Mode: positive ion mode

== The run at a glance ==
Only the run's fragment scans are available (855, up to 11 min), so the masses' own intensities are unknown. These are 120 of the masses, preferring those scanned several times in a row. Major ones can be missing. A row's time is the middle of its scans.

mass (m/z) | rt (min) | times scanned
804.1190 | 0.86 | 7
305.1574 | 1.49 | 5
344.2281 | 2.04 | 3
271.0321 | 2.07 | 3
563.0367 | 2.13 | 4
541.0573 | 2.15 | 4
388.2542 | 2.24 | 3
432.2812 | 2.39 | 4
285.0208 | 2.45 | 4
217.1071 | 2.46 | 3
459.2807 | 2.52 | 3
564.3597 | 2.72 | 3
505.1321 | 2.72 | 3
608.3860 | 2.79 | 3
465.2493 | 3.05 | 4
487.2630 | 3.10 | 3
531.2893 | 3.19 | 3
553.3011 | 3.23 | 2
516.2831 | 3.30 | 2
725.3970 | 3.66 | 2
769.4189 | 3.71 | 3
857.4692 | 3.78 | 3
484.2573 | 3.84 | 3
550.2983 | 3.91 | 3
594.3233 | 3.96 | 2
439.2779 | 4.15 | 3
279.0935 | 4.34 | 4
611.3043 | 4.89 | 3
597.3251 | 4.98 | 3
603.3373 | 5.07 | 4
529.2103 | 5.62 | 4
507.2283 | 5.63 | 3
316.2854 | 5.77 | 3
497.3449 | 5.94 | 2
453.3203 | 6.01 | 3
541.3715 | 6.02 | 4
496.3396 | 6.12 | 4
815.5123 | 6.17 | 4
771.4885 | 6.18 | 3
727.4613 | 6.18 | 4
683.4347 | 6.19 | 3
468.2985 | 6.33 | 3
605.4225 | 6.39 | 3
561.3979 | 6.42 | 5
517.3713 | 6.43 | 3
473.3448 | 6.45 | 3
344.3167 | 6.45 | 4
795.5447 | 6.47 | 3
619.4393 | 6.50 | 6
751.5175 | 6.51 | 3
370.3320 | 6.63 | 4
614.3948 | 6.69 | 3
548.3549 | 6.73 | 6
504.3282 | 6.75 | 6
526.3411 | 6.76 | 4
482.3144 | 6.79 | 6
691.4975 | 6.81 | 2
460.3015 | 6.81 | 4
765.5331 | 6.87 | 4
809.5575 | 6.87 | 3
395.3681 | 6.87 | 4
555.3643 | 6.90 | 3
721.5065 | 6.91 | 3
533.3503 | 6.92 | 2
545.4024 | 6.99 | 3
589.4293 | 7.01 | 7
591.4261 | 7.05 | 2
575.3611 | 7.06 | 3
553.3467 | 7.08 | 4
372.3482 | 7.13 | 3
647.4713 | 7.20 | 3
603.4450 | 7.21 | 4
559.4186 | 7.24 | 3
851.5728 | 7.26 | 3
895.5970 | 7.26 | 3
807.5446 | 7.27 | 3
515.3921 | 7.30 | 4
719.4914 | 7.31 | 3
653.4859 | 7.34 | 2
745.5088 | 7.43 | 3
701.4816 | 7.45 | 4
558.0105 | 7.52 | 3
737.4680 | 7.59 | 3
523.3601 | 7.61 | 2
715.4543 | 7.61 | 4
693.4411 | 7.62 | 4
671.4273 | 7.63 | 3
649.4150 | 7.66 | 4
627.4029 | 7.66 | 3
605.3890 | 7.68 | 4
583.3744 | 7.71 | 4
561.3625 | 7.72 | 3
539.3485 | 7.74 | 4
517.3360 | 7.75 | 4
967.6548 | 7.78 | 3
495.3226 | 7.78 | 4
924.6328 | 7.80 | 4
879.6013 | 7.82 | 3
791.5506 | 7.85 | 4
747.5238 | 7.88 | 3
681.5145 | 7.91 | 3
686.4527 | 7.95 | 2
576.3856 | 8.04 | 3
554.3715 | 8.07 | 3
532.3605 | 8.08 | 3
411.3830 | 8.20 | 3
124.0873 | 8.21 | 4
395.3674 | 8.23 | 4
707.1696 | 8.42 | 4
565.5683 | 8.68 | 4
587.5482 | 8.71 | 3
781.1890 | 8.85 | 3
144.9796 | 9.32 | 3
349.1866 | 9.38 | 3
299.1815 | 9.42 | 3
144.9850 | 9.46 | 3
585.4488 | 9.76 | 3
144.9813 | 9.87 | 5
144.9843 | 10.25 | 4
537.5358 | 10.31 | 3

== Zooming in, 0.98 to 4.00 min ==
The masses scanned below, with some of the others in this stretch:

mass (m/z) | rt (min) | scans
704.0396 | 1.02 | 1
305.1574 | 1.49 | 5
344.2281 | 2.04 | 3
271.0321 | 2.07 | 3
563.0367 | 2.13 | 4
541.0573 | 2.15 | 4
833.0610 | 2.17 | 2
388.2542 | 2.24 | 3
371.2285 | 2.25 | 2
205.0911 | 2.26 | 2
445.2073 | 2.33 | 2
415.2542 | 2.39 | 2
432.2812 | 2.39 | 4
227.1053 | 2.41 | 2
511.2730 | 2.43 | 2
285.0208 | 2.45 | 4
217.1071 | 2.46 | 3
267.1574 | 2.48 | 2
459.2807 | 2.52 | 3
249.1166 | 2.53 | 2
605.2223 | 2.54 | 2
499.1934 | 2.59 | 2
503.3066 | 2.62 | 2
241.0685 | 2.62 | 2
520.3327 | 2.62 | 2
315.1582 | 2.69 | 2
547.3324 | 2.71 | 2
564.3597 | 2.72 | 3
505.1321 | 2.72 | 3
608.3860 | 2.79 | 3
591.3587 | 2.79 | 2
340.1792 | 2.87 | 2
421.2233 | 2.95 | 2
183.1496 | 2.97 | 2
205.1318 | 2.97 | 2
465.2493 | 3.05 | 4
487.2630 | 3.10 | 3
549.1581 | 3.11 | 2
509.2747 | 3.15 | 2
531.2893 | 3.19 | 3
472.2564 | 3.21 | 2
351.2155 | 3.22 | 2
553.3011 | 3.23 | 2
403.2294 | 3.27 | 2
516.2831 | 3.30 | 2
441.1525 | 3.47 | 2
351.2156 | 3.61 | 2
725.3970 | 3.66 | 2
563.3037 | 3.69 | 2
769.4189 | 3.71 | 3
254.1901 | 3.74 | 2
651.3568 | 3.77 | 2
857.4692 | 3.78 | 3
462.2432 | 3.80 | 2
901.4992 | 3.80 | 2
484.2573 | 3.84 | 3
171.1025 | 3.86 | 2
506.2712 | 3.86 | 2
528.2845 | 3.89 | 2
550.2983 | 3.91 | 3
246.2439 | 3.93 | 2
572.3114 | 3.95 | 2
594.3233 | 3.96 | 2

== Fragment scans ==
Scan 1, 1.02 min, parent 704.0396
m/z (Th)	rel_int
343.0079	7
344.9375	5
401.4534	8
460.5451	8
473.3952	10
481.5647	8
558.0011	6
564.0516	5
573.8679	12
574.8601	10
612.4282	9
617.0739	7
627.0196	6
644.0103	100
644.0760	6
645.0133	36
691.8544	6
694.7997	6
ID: No confident match or formula.

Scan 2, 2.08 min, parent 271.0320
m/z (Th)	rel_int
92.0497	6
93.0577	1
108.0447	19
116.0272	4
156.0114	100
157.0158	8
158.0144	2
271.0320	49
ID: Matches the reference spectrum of sulfamethizole. Formula C9H10N4O2S2, ion [M+H]+, structure Cc1nnc(NS(=O)(=O)c2ccc(N)cc2)s1. Class: Benzenoids > Benzene and substituted derivatives.

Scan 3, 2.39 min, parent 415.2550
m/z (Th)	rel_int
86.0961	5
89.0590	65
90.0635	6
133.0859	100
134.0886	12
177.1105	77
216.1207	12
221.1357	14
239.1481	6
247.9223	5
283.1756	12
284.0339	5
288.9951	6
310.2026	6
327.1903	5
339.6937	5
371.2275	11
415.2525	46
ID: Likely Nonaethylene glycol, OCCOCCOCCOCCOCCOCCOCCOCCOCCO (C18H38O10, [M+H]+). Class: Organooxygen compounds. A better scan would help confirm this.
Structure candidates for C18H38O10 [M+H]+, most likely first: Nonaethylene glycol, OCCOCCOCCOCCOCCOCCOCCOCCOCCO, p=89% | not listed, p=11%

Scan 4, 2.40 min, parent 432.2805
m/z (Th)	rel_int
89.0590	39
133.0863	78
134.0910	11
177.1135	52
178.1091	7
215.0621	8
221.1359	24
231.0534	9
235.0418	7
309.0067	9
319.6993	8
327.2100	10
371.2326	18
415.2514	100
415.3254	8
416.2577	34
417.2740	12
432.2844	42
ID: Comes out with scan 3, and the two masses fit one molecule, C18H38O10, as [M+H]+ there and [M+NH4]+ here. That would make the ion C18H42NO10+.

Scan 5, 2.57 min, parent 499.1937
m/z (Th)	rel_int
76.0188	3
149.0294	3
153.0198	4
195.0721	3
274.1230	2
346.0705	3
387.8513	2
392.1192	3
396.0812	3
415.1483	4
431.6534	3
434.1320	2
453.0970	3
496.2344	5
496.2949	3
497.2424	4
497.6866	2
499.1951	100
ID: Best ion formula, uncertain: C25H32NaO9+. A better scan would help confirm this.

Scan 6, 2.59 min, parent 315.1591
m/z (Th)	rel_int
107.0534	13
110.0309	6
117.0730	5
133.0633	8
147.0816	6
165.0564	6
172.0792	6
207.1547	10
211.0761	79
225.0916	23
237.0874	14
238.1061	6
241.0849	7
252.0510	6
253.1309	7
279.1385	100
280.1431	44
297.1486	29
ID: Best ion formula, uncertain: C19H23O4+. A better scan would help confirm this.

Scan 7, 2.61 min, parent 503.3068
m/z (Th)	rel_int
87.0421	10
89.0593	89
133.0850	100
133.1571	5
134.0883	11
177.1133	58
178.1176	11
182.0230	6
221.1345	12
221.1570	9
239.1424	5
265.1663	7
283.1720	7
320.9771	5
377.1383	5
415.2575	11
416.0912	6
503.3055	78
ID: Likely undecaethylene glycol, OCCOCCOCCOCCOCCOCCOCCOCCOCCOCCOCCO (C22H46O12, [M+H]+). Class: Organooxygen compounds. A better scan would help confirm this.
Structure candidates for C22H46O12 [M+H]+, most likely first: undecaethylene glycol, OCCOCCOCCOCCOCCOCCOCCOCCOCCOCCOCCO, p=78% | not listed, p=22%

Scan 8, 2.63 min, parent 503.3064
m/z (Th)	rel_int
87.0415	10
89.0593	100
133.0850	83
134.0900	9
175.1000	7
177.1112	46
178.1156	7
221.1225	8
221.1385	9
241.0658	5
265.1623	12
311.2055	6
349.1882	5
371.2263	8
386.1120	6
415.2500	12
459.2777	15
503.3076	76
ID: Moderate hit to undecaethylene glycol, OCCOCCOCCOCCOCCOCCOCCOCCOCCOCCOCCO; C22H46O12 as [M+H]+. The formula is firmer than the structure. (Organic oxygen compounds / Organooxygen compounds)

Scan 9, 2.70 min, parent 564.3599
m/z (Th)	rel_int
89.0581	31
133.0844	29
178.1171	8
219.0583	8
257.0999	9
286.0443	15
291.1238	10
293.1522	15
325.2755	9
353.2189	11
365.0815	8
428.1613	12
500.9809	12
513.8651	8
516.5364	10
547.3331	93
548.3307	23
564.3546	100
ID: Ion formula C24H54NO13+; adduct and structure open. A better scan would help confirm this.

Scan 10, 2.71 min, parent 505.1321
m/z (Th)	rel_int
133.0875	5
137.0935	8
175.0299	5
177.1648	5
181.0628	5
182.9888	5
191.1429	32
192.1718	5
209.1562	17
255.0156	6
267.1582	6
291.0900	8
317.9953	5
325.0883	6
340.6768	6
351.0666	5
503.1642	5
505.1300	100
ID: Best ion formula, uncertain: C22H26NaO12+. A better scan would help confirm this.

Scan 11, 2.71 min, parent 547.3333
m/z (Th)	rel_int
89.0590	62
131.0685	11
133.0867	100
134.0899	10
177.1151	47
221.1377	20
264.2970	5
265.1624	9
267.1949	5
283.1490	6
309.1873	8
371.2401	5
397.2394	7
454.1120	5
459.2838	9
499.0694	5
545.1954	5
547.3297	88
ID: Ion formula C24H51O13+; adduct and structure open. A better scan would help confirm this.

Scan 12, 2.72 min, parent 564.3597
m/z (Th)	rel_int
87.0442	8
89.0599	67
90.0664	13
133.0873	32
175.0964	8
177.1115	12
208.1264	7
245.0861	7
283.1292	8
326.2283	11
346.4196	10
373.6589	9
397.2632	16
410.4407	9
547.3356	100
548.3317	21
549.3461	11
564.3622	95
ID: By mass alone: 89.0599 C4H9O2+, 87.0442 C4H7O2+. Often a marker: 89.0599 (polyethylene glycol unit); isomers are possible.

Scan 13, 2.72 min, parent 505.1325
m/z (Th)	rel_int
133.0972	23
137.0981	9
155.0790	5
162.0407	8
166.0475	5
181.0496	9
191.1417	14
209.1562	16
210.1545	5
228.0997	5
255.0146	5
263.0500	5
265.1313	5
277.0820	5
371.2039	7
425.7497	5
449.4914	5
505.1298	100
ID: Best ion formula, uncertain: C22H26NaO12+. A better scan would help confirm this.

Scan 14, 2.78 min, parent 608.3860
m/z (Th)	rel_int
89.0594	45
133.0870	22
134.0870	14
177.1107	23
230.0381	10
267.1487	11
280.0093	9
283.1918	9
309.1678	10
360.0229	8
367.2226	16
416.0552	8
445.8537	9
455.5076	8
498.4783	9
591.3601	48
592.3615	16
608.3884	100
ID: Losses from the precursor: NH3 to 591.3601. By mass alone: 89.0594 C4H9O2+. Often a marker: 89.0594 (polyethylene glycol unit); isomers are possible.

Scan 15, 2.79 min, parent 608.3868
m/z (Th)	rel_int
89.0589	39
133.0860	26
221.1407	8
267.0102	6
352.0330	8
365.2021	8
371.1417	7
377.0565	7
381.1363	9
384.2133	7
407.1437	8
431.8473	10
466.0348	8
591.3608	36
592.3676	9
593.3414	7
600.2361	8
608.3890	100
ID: Losses from the precursor: NH3 to 591.3608. By mass alone: 133.0860 C6H13O3+, 89.0589 C4H9O2+. Often a marker: 133.0860 (polyethylene glycol unit), 89.0589 (polyethylene glycol unit); isomers are possible.

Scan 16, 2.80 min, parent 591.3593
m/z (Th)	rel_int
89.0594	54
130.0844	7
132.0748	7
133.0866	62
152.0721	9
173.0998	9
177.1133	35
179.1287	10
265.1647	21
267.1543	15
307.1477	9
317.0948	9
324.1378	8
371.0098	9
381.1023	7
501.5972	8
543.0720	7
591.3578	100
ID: Likely HO-PEG13-OH, OCCOCCOCCOCCOCCOCCOCCOCCOCCOCCOCCOCCOCCO (C26H54O14, [M+H]+).

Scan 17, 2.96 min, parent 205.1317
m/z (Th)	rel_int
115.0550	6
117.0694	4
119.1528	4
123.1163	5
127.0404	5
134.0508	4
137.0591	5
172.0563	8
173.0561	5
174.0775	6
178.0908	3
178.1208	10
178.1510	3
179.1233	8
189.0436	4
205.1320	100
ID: Ion formula C10H18N2NaO+; adduct and structure open. A better scan would help confirm this.

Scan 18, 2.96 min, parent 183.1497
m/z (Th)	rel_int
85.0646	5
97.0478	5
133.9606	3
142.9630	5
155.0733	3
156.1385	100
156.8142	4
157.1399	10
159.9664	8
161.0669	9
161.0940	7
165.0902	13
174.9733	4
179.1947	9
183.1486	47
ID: Likely formula C10H18N2O ([M+H]+, ion C10H19N2O+). A better scan would help confirm this.

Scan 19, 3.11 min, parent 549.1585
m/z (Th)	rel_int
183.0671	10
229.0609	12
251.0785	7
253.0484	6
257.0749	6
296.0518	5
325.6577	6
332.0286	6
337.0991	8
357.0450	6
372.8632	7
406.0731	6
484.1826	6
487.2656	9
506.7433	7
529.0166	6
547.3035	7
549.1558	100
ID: Best ion formula, uncertain: C24H30NaO13+. This ion alone may not settle the call.

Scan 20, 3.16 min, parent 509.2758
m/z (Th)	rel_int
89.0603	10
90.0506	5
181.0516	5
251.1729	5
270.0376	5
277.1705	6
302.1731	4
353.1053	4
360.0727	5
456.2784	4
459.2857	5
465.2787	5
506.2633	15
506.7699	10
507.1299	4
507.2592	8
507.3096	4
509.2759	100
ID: By mass alone: 89.0603 C4H9O2+. Often a marker: 89.0603 (polyethylene glycol unit); isomers are possible.

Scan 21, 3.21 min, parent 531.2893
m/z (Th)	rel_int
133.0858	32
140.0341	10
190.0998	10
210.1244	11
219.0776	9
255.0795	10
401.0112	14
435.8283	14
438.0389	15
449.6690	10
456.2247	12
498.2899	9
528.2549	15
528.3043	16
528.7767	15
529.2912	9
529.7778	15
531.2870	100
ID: By mass alone: 140.0341 C6H6NO3+, 133.0858 C6H13O3+. Often a marker: 133.0858 (polyethylene glycol unit); isomers are possible.

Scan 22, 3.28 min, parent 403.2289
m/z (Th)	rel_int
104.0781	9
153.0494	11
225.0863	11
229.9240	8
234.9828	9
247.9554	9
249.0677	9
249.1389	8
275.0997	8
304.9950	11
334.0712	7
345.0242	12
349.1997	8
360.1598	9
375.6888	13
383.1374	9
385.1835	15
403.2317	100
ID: Best ion formula, uncertain: C24H35O3S+. A better scan would help confirm this.

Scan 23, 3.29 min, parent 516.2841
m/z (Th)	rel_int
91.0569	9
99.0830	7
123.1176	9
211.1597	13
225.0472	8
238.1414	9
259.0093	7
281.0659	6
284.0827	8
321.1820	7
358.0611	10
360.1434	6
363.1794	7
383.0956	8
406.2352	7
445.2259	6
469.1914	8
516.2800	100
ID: Best ion formula, uncertain: C22H46NO10S+. A better scan would help confirm this.

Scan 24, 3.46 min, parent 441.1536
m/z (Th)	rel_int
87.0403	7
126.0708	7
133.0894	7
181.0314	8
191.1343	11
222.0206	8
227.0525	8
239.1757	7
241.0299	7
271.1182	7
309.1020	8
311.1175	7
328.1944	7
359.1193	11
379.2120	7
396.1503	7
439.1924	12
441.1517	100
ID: Best ion formula, uncertain: C22H26NaO8+. A better scan would help confirm this.

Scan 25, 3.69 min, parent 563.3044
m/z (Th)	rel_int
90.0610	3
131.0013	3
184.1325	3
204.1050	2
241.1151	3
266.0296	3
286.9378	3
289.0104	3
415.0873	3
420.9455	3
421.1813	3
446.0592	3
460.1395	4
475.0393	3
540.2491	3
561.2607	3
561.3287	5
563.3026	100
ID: Ion formula C25H48NaO12+; adduct and structure open. This ion alone may not settle the call.

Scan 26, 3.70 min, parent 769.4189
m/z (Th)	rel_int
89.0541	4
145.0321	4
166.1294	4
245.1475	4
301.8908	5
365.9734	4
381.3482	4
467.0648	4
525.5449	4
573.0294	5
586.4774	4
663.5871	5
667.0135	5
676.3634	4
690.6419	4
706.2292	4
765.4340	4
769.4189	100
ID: Best ion formula, uncertain: C34H66NaO17+. This ion alone may not settle the call.

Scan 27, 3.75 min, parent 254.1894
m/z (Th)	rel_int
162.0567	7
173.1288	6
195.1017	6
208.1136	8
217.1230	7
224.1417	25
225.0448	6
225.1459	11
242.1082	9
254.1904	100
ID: Best ion formula, uncertain: C18H24N+. A better scan would help confirm this.

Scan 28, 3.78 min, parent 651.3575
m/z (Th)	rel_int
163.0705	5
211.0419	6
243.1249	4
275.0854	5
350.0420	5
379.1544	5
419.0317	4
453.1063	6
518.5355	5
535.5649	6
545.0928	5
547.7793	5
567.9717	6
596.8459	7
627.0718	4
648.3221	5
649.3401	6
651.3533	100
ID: Ion formula C29H56NaO14+; adduct and structure open. This ion alone may not settle the call.

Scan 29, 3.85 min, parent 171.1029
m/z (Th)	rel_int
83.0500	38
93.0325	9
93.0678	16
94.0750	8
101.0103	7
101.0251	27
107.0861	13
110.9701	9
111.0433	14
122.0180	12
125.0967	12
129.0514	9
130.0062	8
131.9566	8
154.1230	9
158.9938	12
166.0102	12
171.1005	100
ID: Losses from the precursor: CH2O2 to 125.0967, CH2O2 + H2O to 107.0861.

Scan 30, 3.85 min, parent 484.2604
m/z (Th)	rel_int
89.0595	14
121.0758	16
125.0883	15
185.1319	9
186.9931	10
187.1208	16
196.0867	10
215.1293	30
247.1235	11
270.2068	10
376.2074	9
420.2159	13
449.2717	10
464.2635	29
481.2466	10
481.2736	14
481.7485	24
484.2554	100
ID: By mass alone: 121.0758 C7H9N2+, 89.0595 C4H9O2+. Often a marker: 89.0595 (polyethylene glycol unit); isomers are possible.

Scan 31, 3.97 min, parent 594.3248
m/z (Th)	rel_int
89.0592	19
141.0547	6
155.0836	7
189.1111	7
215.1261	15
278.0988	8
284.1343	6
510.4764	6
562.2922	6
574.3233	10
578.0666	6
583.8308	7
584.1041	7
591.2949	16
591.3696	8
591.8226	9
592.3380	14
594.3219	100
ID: By mass alone: 141.0547 C7H9O3+, 89.0592 C4H9O2+. Often a marker: 89.0592 (polyethylene glycol unit); isomers are possible.

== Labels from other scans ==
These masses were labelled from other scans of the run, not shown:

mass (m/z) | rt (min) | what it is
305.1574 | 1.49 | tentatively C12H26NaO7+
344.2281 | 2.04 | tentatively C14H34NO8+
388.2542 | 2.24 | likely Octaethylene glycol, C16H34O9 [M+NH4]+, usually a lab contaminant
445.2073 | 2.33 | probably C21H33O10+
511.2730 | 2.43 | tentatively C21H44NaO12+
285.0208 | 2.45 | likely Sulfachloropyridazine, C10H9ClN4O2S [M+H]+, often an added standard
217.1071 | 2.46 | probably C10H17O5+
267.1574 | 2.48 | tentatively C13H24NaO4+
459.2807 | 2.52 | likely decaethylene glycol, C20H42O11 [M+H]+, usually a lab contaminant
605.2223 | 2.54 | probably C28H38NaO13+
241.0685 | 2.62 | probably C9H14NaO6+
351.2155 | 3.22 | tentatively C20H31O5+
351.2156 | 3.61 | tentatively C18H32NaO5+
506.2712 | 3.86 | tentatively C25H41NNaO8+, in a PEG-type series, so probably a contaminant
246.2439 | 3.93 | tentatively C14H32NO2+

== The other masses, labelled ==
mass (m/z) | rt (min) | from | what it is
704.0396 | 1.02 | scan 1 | unknown
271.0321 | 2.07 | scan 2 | putatively sulfamethizole, C9H10N4O2S2 [M+H]+, often an added standard
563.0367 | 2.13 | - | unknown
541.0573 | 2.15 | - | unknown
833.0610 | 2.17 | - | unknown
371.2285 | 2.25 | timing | probably [M+H]+ of the molecule that gives 388.2542 (likely Octaethylene glycol), usually a lab contaminant
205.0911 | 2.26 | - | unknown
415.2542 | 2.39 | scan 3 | likely Nonaethylene glycol, C18H38O10 [M+H]+, usually a lab contaminant
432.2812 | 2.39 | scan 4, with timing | probably [M+NH4]+ of the molecule that gives 415.2542 (likely Nonaethylene glycol), usually a lab contaminant
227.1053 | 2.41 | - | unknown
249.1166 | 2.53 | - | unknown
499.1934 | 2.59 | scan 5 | tentatively C25H32NaO9+
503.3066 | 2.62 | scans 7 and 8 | likely undecaethylene glycol, C22H46O12 [M+H]+, usually a lab contaminant
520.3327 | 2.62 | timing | probably [M+NH4]+ of the molecule that gives 503.3066 (likely undecaethylene glycol), usually a lab contaminant
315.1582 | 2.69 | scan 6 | tentatively C19H23O4+
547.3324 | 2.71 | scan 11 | probably C24H51O13+, in a PEG-type series, so probably a contaminant
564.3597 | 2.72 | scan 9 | probably C24H54NO13+
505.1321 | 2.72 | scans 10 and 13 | tentatively C22H26NaO12+
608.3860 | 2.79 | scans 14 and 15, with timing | probably [M+NH4]+ of the molecule that gives 591.3587 (likely HO-PEG13-OH), usually a lab contaminant
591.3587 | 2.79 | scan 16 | likely HO-PEG13-OH, C26H54O14 [M+H]+, usually a lab contaminant
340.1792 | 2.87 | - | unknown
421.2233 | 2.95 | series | probably an ethoxylated polymer, one of a series 44.026 Da apart in neutral mass
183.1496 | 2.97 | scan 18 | probably C10H18N2O [M+H]+
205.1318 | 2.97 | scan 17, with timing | probably [M+Na]+ of the molecule that gives 183.1496 (C10H18N2O)
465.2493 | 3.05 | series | probably an ethoxylated polymer, one of a series 44.026 Da apart in neutral mass
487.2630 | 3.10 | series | probably an ethoxylated polymer, one of a series 44.026 Da apart in neutral mass
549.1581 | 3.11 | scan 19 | tentatively C24H30NaO13+
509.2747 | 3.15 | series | probably an ethoxylated polymer, one of a series 44.026 Da apart in neutral mass
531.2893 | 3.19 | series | probably an ethoxylated polymer, one of a series 44.026 Da apart in neutral mass
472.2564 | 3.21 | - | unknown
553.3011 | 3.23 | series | probably an ethoxylated polymer, one of a series 44.026 Da apart in neutral mass
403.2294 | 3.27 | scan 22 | tentatively C24H35O3S+
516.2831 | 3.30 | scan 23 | tentatively C22H46NO10S+
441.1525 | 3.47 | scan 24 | tentatively C22H26NaO8+
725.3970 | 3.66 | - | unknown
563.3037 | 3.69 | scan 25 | probably C25H48NaO12+
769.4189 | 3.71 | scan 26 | tentatively C34H66NaO17+
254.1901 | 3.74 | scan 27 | tentatively C18H24N+
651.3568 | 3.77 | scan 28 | probably C29H56NaO14+
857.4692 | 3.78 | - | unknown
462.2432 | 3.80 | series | probably an ethoxylated polymer, one of a series 44.026 Da apart in neutral mass
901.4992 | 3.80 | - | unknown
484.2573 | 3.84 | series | probably an ethoxylated polymer, one of a series 44.026 Da apart in neutral mass
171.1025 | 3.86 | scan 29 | unknown
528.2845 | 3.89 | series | probably an ethoxylated polymer, one of a series 44.026 Da apart in neutral mass
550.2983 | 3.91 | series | probably an ethoxylated polymer, one of a series 44.026 Da apart in neutral mass
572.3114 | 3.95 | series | probably an ethoxylated polymer, one of a series 44.026 Da apart in neutral mass
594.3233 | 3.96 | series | probably an ethoxylated polymer, one of a series 44.026 Da apart in neutral mass

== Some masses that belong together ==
- At 2.24 min, 2 masses probably come from one molecule, likely Octaethylene glycol (C16H34O9), usually a lab contaminant: 388.2542 [M+NH4]+ and 371.2285 [M+H]+.
- At 2.39 min, 2 masses probably come from one molecule, likely Nonaethylene glycol (C18H38O10), usually a lab contaminant: 415.2542 [M+H]+ and 432.2812 [M+NH4]+.
- At 2.62 min, 2 masses probably come from one molecule, likely undecaethylene glycol (C22H46O12), usually a lab contaminant: 503.3066 [M+H]+ and 520.3327 [M+NH4]+.
- At 2.79 min, 2 masses probably come from one molecule, likely HO-PEG13-OH (C26H54O14), usually a lab contaminant: 591.3587 [M+H]+ and 608.3860 [M+NH4]+.
- At 2.97 min, 2 masses probably come from one molecule, C10H18N2O: 183.1496 [M+H]+ and 205.1318 [M+Na]+.